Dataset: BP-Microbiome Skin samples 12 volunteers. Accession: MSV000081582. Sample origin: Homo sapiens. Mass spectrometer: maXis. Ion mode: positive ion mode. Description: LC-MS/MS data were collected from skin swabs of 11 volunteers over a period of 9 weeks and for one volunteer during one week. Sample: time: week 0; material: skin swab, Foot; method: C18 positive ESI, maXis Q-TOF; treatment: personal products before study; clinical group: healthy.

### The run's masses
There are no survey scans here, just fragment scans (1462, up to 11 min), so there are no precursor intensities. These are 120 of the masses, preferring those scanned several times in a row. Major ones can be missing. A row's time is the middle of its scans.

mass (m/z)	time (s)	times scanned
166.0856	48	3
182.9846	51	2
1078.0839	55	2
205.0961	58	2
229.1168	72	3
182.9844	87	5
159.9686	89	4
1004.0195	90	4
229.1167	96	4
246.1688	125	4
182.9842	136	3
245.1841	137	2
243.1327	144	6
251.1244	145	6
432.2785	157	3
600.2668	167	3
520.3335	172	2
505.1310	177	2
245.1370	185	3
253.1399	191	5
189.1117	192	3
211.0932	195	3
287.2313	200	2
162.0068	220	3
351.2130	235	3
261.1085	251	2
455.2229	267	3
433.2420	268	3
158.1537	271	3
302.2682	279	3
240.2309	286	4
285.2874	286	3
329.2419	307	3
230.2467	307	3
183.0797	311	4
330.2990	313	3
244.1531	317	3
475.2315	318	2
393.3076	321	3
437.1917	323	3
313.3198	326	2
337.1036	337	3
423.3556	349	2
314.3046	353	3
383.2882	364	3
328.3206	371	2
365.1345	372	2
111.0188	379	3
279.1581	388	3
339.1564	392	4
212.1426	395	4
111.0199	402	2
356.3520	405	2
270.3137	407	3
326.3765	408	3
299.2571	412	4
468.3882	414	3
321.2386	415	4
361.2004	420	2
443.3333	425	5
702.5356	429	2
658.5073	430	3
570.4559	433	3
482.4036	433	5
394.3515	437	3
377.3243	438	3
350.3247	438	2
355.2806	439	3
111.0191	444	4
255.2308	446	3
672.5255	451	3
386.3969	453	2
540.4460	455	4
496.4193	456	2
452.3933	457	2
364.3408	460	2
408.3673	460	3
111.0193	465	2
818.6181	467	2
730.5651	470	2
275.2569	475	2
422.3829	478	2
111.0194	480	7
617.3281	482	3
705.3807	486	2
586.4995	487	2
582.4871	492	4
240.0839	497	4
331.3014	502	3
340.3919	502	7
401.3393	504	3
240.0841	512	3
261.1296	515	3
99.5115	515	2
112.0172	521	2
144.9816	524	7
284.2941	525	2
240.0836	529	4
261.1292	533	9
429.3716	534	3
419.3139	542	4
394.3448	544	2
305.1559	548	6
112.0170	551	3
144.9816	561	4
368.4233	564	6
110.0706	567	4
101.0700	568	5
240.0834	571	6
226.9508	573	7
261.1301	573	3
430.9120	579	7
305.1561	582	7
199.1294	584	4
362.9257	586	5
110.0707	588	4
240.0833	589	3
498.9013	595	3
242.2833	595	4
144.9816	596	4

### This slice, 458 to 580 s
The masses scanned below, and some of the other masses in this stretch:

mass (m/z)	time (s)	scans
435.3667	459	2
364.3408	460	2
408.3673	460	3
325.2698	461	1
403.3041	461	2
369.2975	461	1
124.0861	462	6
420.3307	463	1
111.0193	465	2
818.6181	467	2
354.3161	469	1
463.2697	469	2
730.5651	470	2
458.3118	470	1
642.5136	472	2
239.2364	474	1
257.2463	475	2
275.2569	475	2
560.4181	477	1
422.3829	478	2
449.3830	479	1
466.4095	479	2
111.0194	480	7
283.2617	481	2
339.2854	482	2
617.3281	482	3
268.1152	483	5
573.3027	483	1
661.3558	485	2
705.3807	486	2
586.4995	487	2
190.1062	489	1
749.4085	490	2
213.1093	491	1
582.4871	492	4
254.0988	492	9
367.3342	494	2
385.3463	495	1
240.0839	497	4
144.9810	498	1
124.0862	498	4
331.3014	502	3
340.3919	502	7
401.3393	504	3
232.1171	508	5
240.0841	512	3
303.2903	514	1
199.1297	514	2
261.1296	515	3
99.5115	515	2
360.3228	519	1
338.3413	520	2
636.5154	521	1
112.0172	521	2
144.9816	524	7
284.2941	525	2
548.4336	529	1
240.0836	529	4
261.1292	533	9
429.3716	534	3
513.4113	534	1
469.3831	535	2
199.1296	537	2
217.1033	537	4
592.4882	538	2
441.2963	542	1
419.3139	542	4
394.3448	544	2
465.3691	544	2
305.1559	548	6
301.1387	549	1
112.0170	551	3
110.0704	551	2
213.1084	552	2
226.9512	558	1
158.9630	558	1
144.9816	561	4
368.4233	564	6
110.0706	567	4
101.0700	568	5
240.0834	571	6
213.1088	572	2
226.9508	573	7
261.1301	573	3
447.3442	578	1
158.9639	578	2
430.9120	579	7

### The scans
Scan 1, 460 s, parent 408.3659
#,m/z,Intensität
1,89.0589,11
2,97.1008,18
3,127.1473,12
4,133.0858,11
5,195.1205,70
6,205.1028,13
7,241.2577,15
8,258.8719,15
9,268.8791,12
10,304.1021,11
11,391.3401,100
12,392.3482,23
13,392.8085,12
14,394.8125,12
Neutral losses: NH3 to 391.3401. Ion formula probably C22H50NO5+. A better scan would help confirm this.

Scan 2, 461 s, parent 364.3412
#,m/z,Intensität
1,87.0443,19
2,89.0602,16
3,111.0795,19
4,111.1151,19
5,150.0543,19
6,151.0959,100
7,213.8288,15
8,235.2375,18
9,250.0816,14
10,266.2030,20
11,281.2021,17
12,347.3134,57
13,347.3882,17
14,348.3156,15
Neutral losses: NH3 to 347.3134. Ion formula probably C20H46NO4+. A better scan would help confirm this.

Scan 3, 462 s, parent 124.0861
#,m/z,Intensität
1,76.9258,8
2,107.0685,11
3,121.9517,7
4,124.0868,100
Ion formula probably C6H10N3+. A better scan would help confirm this.

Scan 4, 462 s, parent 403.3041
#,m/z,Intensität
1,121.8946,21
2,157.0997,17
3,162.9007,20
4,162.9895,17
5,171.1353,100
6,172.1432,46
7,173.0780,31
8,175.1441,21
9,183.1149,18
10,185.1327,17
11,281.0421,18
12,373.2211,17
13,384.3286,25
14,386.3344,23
Ion formula probably C22H43O6+. A better scan would help confirm this. Some main peaks are unassigned, so the spectrum may be mixed.

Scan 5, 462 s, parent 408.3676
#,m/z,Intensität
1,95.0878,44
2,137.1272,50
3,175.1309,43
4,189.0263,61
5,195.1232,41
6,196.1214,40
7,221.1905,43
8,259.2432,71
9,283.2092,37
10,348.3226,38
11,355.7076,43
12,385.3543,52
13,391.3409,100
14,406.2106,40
Neutral losses: NH3 to 391.3409. Ion formula probably C22H50NO5+. A better scan would help confirm this. Some main peaks are unassigned, so the spectrum may be mixed.

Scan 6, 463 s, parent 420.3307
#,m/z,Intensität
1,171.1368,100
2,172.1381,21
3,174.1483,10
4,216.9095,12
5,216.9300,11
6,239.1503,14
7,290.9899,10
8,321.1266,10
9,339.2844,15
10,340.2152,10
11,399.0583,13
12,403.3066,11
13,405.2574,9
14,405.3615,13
Assigned product ions: 239.1503 C10H23O6+, 171.1368 C10H19O2+. [M+NH4]+ of C22H42O6; a weak lead is Triethylene glycol bis(2-ethylhexanoate), CCCCC(CC)C(=O)OCCOCCOCCOC(=O)C(CC)CCCC or something close to it.
Possible structures for C22H42O6 [M+NH4]+ (probability): Triethylene glycol bis(2-ethylhexanoate), CCCCC(CC)C(=O)OCCOCCOCCOC(=O)C(CC)CCCC (43%); something else (57%)

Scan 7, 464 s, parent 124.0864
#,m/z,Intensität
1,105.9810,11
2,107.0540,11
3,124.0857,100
Ion formula probably C6H10N3+. A better scan would help confirm this.

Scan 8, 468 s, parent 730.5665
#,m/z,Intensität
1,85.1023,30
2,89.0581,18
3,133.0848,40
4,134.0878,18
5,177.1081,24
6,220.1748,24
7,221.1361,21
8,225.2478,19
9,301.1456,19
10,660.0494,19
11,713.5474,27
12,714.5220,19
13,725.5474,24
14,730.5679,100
Assigned product ions: 221.1361 C10H21O5+, 133.0848 C6H13O3+, 89.0581 C4H9O2+, 85.1023 C6H13+. Ion formula probably C37H80NO12+. Some main peaks are unassigned, so the spectrum may be mixed.

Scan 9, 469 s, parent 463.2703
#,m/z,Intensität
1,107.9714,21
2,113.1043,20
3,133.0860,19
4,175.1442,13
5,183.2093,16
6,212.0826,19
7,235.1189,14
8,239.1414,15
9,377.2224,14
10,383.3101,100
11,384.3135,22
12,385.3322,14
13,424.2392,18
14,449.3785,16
Neutral losses: SO3 to 383.3101. Assigned product ions: 383.3101 C21H44NaO4+, 235.1189 C10H19O6+, 183.2093 C13H27+, 133.0860 C6H13O3+. Ion formula probably C21H44NaO7S+.

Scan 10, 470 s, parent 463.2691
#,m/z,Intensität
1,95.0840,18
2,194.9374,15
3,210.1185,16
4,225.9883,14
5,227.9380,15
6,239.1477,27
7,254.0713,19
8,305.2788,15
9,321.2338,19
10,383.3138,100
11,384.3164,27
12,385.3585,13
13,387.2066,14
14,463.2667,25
Neutral losses: SO3 to 383.3138. Peaks explained: 383.3138 C21H44NaO4+, 305.2788 C19H38NaO+. Ion formula probably C21H44NaO7S+.

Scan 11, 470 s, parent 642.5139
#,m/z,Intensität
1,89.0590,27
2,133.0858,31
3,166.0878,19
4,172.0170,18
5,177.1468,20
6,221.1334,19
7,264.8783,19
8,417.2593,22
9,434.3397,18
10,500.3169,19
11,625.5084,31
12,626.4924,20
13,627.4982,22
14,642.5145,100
Ion formula probably C33H72NO10+. A better scan would help confirm this.

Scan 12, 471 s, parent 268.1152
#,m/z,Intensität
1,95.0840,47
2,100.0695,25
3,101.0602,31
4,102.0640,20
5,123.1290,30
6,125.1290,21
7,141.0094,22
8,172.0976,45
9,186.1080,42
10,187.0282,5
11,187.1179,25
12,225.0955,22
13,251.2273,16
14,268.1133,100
Ion formula probably C11H19NNaO5+. A better scan would help confirm this.

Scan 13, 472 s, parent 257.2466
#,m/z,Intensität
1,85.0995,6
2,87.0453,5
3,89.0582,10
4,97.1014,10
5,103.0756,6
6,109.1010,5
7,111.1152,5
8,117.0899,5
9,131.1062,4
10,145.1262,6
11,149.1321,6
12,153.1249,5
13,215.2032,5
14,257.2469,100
Assigned product ions: 103.0756 C5H11O2+, 97.1014 C7H13+. Ion formula C16H33O2+; adduct and structure open.

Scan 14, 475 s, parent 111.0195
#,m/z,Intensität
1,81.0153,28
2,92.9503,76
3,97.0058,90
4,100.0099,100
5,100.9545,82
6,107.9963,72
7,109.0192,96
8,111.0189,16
Ion formula probably C2H8O3P+. A better scan would help confirm this.

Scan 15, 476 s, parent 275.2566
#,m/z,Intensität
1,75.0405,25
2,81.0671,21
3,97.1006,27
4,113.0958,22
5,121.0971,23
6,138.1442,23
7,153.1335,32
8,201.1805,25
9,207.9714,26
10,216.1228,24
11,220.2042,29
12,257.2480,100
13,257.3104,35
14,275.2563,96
Ion formula probably C16H35O3+. A better scan would help confirm this. Some main peaks are unassigned, so the spectrum may be mixed.

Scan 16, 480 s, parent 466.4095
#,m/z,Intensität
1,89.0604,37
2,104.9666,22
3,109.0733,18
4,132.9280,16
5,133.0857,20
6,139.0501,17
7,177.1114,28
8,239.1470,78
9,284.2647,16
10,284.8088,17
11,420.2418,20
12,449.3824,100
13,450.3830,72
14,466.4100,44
Neutral losses: NH3 to 449.3824. Ion formula probably C25H56NO6+. A better scan would help confirm this.

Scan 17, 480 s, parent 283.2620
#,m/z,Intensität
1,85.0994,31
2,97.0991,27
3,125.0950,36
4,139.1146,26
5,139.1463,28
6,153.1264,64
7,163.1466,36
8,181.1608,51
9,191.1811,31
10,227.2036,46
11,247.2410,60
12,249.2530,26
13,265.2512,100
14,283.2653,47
Neutral losses: H2O to 265.2512, 2 H2O to 247.2410. Assigned product ions: 265.2512 C18H33O+, 153.1264 C10H17O+. Ion formula C18H35O2+; adduct and structure open. Some main peaks are unassigned, so the spectrum may be mixed.

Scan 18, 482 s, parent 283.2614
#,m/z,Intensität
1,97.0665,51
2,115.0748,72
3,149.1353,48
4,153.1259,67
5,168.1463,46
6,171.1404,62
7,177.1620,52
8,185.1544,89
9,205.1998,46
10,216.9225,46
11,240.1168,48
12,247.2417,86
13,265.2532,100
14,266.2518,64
Neutral losses: 2 H2O to 247.2417. Fragments: 265.2532 C18H33O+, 247.2417 C18H31+, 185.1544 C11H21O2+. Ion formula probably C18H35O2+. Some main peaks are unassigned, so the spectrum may be mixed.

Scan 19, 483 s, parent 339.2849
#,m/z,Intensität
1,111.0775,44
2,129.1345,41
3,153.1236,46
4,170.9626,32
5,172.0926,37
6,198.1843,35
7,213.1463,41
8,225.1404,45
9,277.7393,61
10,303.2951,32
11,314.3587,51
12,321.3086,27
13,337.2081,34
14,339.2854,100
Ion formula probably C19H40NaO3+. Another ion of the same compound would help confirm this. Some main peaks are unassigned, so the spectrum may be mixed.

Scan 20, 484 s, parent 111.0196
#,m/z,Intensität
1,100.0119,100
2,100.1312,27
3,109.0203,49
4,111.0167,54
Ion formula probably C2H8O3P+. A better scan would help confirm this.

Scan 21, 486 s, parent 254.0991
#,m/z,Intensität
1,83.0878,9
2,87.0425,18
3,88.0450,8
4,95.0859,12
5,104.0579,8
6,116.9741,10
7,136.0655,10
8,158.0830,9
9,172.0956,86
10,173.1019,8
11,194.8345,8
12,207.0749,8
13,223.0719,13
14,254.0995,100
Fragment formulas: 95.0859 C7H11+, 87.0425 C4H7O2+. Ion formula probably C10H17NNaO5+.
Possible structures for C10H17NO5 [M+Na]+ (probability): 2-[acetyl(2-acetyloxyethyl)amino]ethyl acetate, CC(=O)OCCN(CCOC(C)=O)C(C)=O (38%); something else (62%)

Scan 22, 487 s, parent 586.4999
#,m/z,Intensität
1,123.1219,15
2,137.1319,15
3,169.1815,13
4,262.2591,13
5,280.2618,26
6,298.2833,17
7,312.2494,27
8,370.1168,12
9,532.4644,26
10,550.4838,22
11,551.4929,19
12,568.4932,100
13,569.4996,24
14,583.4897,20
Neutral losses: 3 H2O to 532.4644. Ion formula probably C34H68NO6+. A better scan would help confirm this.

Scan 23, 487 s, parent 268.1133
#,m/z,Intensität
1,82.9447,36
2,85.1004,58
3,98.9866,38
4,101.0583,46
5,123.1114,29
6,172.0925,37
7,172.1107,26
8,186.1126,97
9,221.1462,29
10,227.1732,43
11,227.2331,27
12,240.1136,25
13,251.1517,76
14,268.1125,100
Ion formula probably C11H19NNaO5+. A better scan would help confirm this.

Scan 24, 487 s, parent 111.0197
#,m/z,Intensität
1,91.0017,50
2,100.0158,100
Ion formula probably C2H8O3P+. A better scan would help confirm this.

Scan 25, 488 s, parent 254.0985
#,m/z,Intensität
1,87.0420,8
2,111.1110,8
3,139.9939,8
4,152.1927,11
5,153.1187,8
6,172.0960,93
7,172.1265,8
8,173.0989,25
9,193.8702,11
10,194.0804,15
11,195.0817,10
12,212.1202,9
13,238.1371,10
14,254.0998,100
Likely formula C10H17NO5 ([M+Na]+, ion C10H17NNaO5+). Class: Carboxylic acids and derivatives. A better scan would help confirm this.
Possible structures for C10H17NO5 [M+Na]+ (probability): 2-[acetyl(2-acetyloxyethyl)amino]ethyl acetate, CC(=O)OCCN(CCOC(C)=O)C(C)=O (34%); (2-acetamido-3-acetyloxybutyl) acetate, CC(=O)NC(COC(C)=O)C(C)OC(C)=O (3%); something else (63%)

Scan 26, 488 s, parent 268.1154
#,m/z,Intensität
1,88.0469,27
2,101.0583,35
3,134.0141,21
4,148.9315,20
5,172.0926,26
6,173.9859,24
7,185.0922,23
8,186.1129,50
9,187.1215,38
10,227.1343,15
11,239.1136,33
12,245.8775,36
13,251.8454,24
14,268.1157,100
Ion formula C11H19NNaO5+; adduct and structure open. A better scan would help confirm this.

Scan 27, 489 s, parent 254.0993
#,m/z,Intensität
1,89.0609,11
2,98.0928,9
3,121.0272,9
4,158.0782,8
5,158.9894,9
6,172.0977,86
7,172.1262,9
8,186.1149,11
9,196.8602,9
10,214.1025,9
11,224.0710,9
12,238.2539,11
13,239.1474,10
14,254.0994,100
Ion formula probably C10H17NNaO5+.
Possible structures for C10H17NO5 [M+Na]+ (probability): 2-[acetyl(2-acetyloxyethyl)amino]ethyl acetate, CC(=O)OCCN(CCOC(C)=O)C(C)=O (38%); something else (62%)

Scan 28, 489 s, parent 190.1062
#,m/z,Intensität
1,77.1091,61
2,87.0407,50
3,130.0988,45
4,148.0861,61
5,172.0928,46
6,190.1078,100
Ion formula probably C8H16NO4+. A better scan would help confirm this.

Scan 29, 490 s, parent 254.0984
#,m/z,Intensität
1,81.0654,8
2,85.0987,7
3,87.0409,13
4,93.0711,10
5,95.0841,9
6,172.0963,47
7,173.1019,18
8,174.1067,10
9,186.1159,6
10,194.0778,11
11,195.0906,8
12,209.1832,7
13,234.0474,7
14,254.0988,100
Neutral losses: C2H4O2 to 194.0778. Ion formula probably C10H17NNaO5+. A better scan would help confirm this.

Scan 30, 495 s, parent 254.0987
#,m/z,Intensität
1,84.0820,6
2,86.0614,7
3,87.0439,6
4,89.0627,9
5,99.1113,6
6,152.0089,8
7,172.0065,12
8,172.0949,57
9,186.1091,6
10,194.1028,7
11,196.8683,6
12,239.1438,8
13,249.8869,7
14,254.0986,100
Likely formula C10H17NO5 ([M+Na]+, ion C10H17NNaO5+). Class: Carboxylic acids and derivatives. A better scan would help confirm this.
Possible structures for C10H17NO5 [M+Na]+ (probability): 2-[acetyl(2-acetyloxyethyl)amino]ethyl acetate, CC(=O)OCCN(CCOC(C)=O)C(C)=O (47%); something else (53%)

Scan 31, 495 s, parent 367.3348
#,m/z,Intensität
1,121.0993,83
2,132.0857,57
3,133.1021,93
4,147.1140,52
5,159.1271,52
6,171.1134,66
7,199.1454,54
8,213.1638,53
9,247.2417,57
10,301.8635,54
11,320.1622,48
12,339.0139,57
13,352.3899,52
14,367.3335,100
Ion formula probably C27H43+. A better scan would help confirm this. Some main peaks are unassigned, so the spectrum may be mixed.

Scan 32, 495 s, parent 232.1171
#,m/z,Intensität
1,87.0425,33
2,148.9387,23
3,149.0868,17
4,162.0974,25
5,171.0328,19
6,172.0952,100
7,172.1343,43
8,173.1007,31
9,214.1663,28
Neutral losses: C2H4O2 to 172.0952. Fragments with one fitting formula: 172.1343 C9H18NO2+, 87.0425 C4H7O2+. Candidate ion formulas, none certain: C10H18NO5+, score 0.28. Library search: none.

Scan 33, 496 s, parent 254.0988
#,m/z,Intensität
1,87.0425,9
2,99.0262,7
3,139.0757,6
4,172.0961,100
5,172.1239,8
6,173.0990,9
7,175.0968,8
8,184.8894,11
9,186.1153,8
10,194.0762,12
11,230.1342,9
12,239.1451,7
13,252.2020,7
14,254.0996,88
Neutral losses: C2H4O2 to 194.0762. Tentatively 2-[acetyl(2-acetyloxyethyl)amino]ethyl acetate, CC(=O)OCCN(CCOC(C)=O)C(C)=O (C10H17NO5, [M+Na]+). Class: Carboxylic acids and derivatives. A better scan would help confirm this.
Possible structures for C10H17NO5 [M+Na]+ (probability): 2-[acetyl(2-acetyloxyethyl)amino]ethyl acetate, CC(=O)OCCN(CCOC(C)=O)C(C)=O (50%); something else (50%)

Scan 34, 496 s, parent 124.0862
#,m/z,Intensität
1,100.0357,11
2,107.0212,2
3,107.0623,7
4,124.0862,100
Ion formula probably C6H10N3+. A better scan would help confirm this.

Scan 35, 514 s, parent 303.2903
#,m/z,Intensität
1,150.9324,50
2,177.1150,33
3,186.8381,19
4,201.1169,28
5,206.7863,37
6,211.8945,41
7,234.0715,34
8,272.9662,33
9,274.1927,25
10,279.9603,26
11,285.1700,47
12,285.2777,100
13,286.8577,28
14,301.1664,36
Neutral losses: H2O to 285.2777. Ion formula probably C18H39O3+. Another ion of the same compound would help confirm this. Some main peaks are unassigned, so the spectrum may be mixed.

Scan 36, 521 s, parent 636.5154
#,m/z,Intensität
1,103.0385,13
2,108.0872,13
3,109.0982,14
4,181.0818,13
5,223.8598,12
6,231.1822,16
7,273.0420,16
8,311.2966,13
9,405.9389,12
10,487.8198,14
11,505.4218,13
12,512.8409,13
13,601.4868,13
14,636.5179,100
Ion formula probably C36H71NNaO6+. Another ion of the same compound would help confirm this.

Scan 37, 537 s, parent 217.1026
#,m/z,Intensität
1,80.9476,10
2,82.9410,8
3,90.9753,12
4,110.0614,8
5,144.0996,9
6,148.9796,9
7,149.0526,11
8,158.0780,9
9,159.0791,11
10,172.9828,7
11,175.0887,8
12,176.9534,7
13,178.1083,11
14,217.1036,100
Likely inorganic or metal-containing ion. A better scan would help confirm this.

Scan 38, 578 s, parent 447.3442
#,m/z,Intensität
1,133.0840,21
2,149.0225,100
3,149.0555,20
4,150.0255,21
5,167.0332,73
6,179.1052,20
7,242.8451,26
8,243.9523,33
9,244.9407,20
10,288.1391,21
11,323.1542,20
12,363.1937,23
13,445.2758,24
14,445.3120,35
Ion formula C28H47O4+; adduct and structure open. A better scan would help confirm this. Some main peaks are unassigned, so the spectrum may be mixed.

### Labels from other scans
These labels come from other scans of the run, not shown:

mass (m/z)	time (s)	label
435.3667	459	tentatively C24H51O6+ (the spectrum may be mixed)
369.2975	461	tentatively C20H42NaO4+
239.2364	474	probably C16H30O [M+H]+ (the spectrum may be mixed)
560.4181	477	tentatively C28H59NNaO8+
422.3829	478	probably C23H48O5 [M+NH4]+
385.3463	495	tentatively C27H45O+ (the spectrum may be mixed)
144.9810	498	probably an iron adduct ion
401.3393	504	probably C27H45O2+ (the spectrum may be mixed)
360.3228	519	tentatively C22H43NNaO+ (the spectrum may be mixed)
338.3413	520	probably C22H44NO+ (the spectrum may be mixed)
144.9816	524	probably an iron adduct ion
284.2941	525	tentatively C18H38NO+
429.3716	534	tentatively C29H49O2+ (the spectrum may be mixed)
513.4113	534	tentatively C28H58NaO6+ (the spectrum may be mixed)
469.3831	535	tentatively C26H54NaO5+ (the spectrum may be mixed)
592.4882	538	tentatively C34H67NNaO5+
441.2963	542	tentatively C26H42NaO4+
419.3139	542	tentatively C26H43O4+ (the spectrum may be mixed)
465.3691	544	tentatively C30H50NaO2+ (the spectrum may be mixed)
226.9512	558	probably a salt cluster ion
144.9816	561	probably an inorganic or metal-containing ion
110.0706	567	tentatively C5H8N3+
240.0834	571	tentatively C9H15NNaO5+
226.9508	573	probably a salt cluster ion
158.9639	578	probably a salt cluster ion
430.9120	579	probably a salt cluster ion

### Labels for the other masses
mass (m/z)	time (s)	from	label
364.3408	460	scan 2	tentatively C20H46NO4+, in a PEG-type series, so probably a contaminant
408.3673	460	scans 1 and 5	tentatively C22H50NO5+, in a PEG-type series, so probably a contaminant
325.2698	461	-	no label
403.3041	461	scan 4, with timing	probably [M+H]+ of the molecule that gives 420.3307 (tentatively Triethylene glycol bis(2-ethylhexanoate) or an isomer), usually a lab contaminant
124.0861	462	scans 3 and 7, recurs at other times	tentatively C6H10N3+ (perhaps background, or a peak's tail)
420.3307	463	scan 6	tentatively Triethylene glycol bis(2-ethylhexanoate) or an isomer, C22H42O6 [M+NH4]+, usually a lab contaminant
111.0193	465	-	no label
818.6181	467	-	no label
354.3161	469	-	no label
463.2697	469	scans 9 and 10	tentatively C21H44NaO7S+
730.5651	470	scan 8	tentatively C37H80NO12+ (the spectrum may be mixed)
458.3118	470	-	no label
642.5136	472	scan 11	tentatively C33H72NO10+
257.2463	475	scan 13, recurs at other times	probably C16H33O2+ (perhaps background, or a peak's tail)
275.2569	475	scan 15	tentatively C16H35O3+ (the spectrum may be mixed)
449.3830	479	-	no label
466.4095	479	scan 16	tentatively C25H56NO6+
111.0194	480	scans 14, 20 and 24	tentatively C2H8O3P+
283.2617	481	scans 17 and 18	probably C18H35O2+ (the spectrum may be mixed)
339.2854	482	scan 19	tentatively C19H40NaO3+ (the spectrum may be mixed)
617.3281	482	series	probably an ethoxylated polymer, one of a series with steps of C2H4O
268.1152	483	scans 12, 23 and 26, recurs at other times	tentatively C11H19NNaO5+ (perhaps background, or a peak's tail)
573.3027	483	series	probably an ethoxylated polymer, one of a series with steps of C2H4O
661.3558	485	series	probably an ethoxylated polymer, one of a series with steps of C2H4O
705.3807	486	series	probably an ethoxylated polymer, one of a series with steps of C2H4O
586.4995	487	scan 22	tentatively C34H68NO6+
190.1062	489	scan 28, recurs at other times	tentatively C8H16NO4+ (perhaps background, or a peak's tail)
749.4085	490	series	probably an ethoxylated polymer, one of a series with steps of C2H4O
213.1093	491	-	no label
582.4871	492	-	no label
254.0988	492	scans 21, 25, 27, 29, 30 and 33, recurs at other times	tentatively 2-[acetyl(2-acetyloxyethyl)amino]ethyl acetate, C10H17NO5 [M+Na]+, usually a lab contaminant (perhaps background, or a peak's tail)
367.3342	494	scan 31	tentatively C27H43+ (the spectrum may be mixed)
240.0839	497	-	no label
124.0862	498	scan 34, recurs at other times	tentatively C6H10N3+ (perhaps background, or a peak's tail)
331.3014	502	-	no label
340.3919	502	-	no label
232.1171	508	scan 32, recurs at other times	no label (perhaps background, or a peak's tail)
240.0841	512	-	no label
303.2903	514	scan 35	tentatively C18H39O3+ (the spectrum may be mixed)
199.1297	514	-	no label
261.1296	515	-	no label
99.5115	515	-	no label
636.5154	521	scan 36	tentatively C36H71NNaO6+
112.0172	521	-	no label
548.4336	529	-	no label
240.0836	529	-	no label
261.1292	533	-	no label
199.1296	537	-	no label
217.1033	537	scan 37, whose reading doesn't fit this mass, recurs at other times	no label (perhaps background, or a peak's tail)
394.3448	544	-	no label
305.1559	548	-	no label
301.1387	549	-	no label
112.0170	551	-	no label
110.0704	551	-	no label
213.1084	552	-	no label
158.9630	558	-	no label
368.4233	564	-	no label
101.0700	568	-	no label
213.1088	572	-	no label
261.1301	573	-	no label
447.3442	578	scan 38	probably C28H47O4+ (the spectrum may be mixed)

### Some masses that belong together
- At 463 s, 2 masses probably come from one molecule, tentatively Triethylene glycol bis(2-ethylhexanoate) or an isomer (C22H42O6), usually a lab contaminant: 420.3307 [M+NH4]+ and 403.3041 [M+H]+.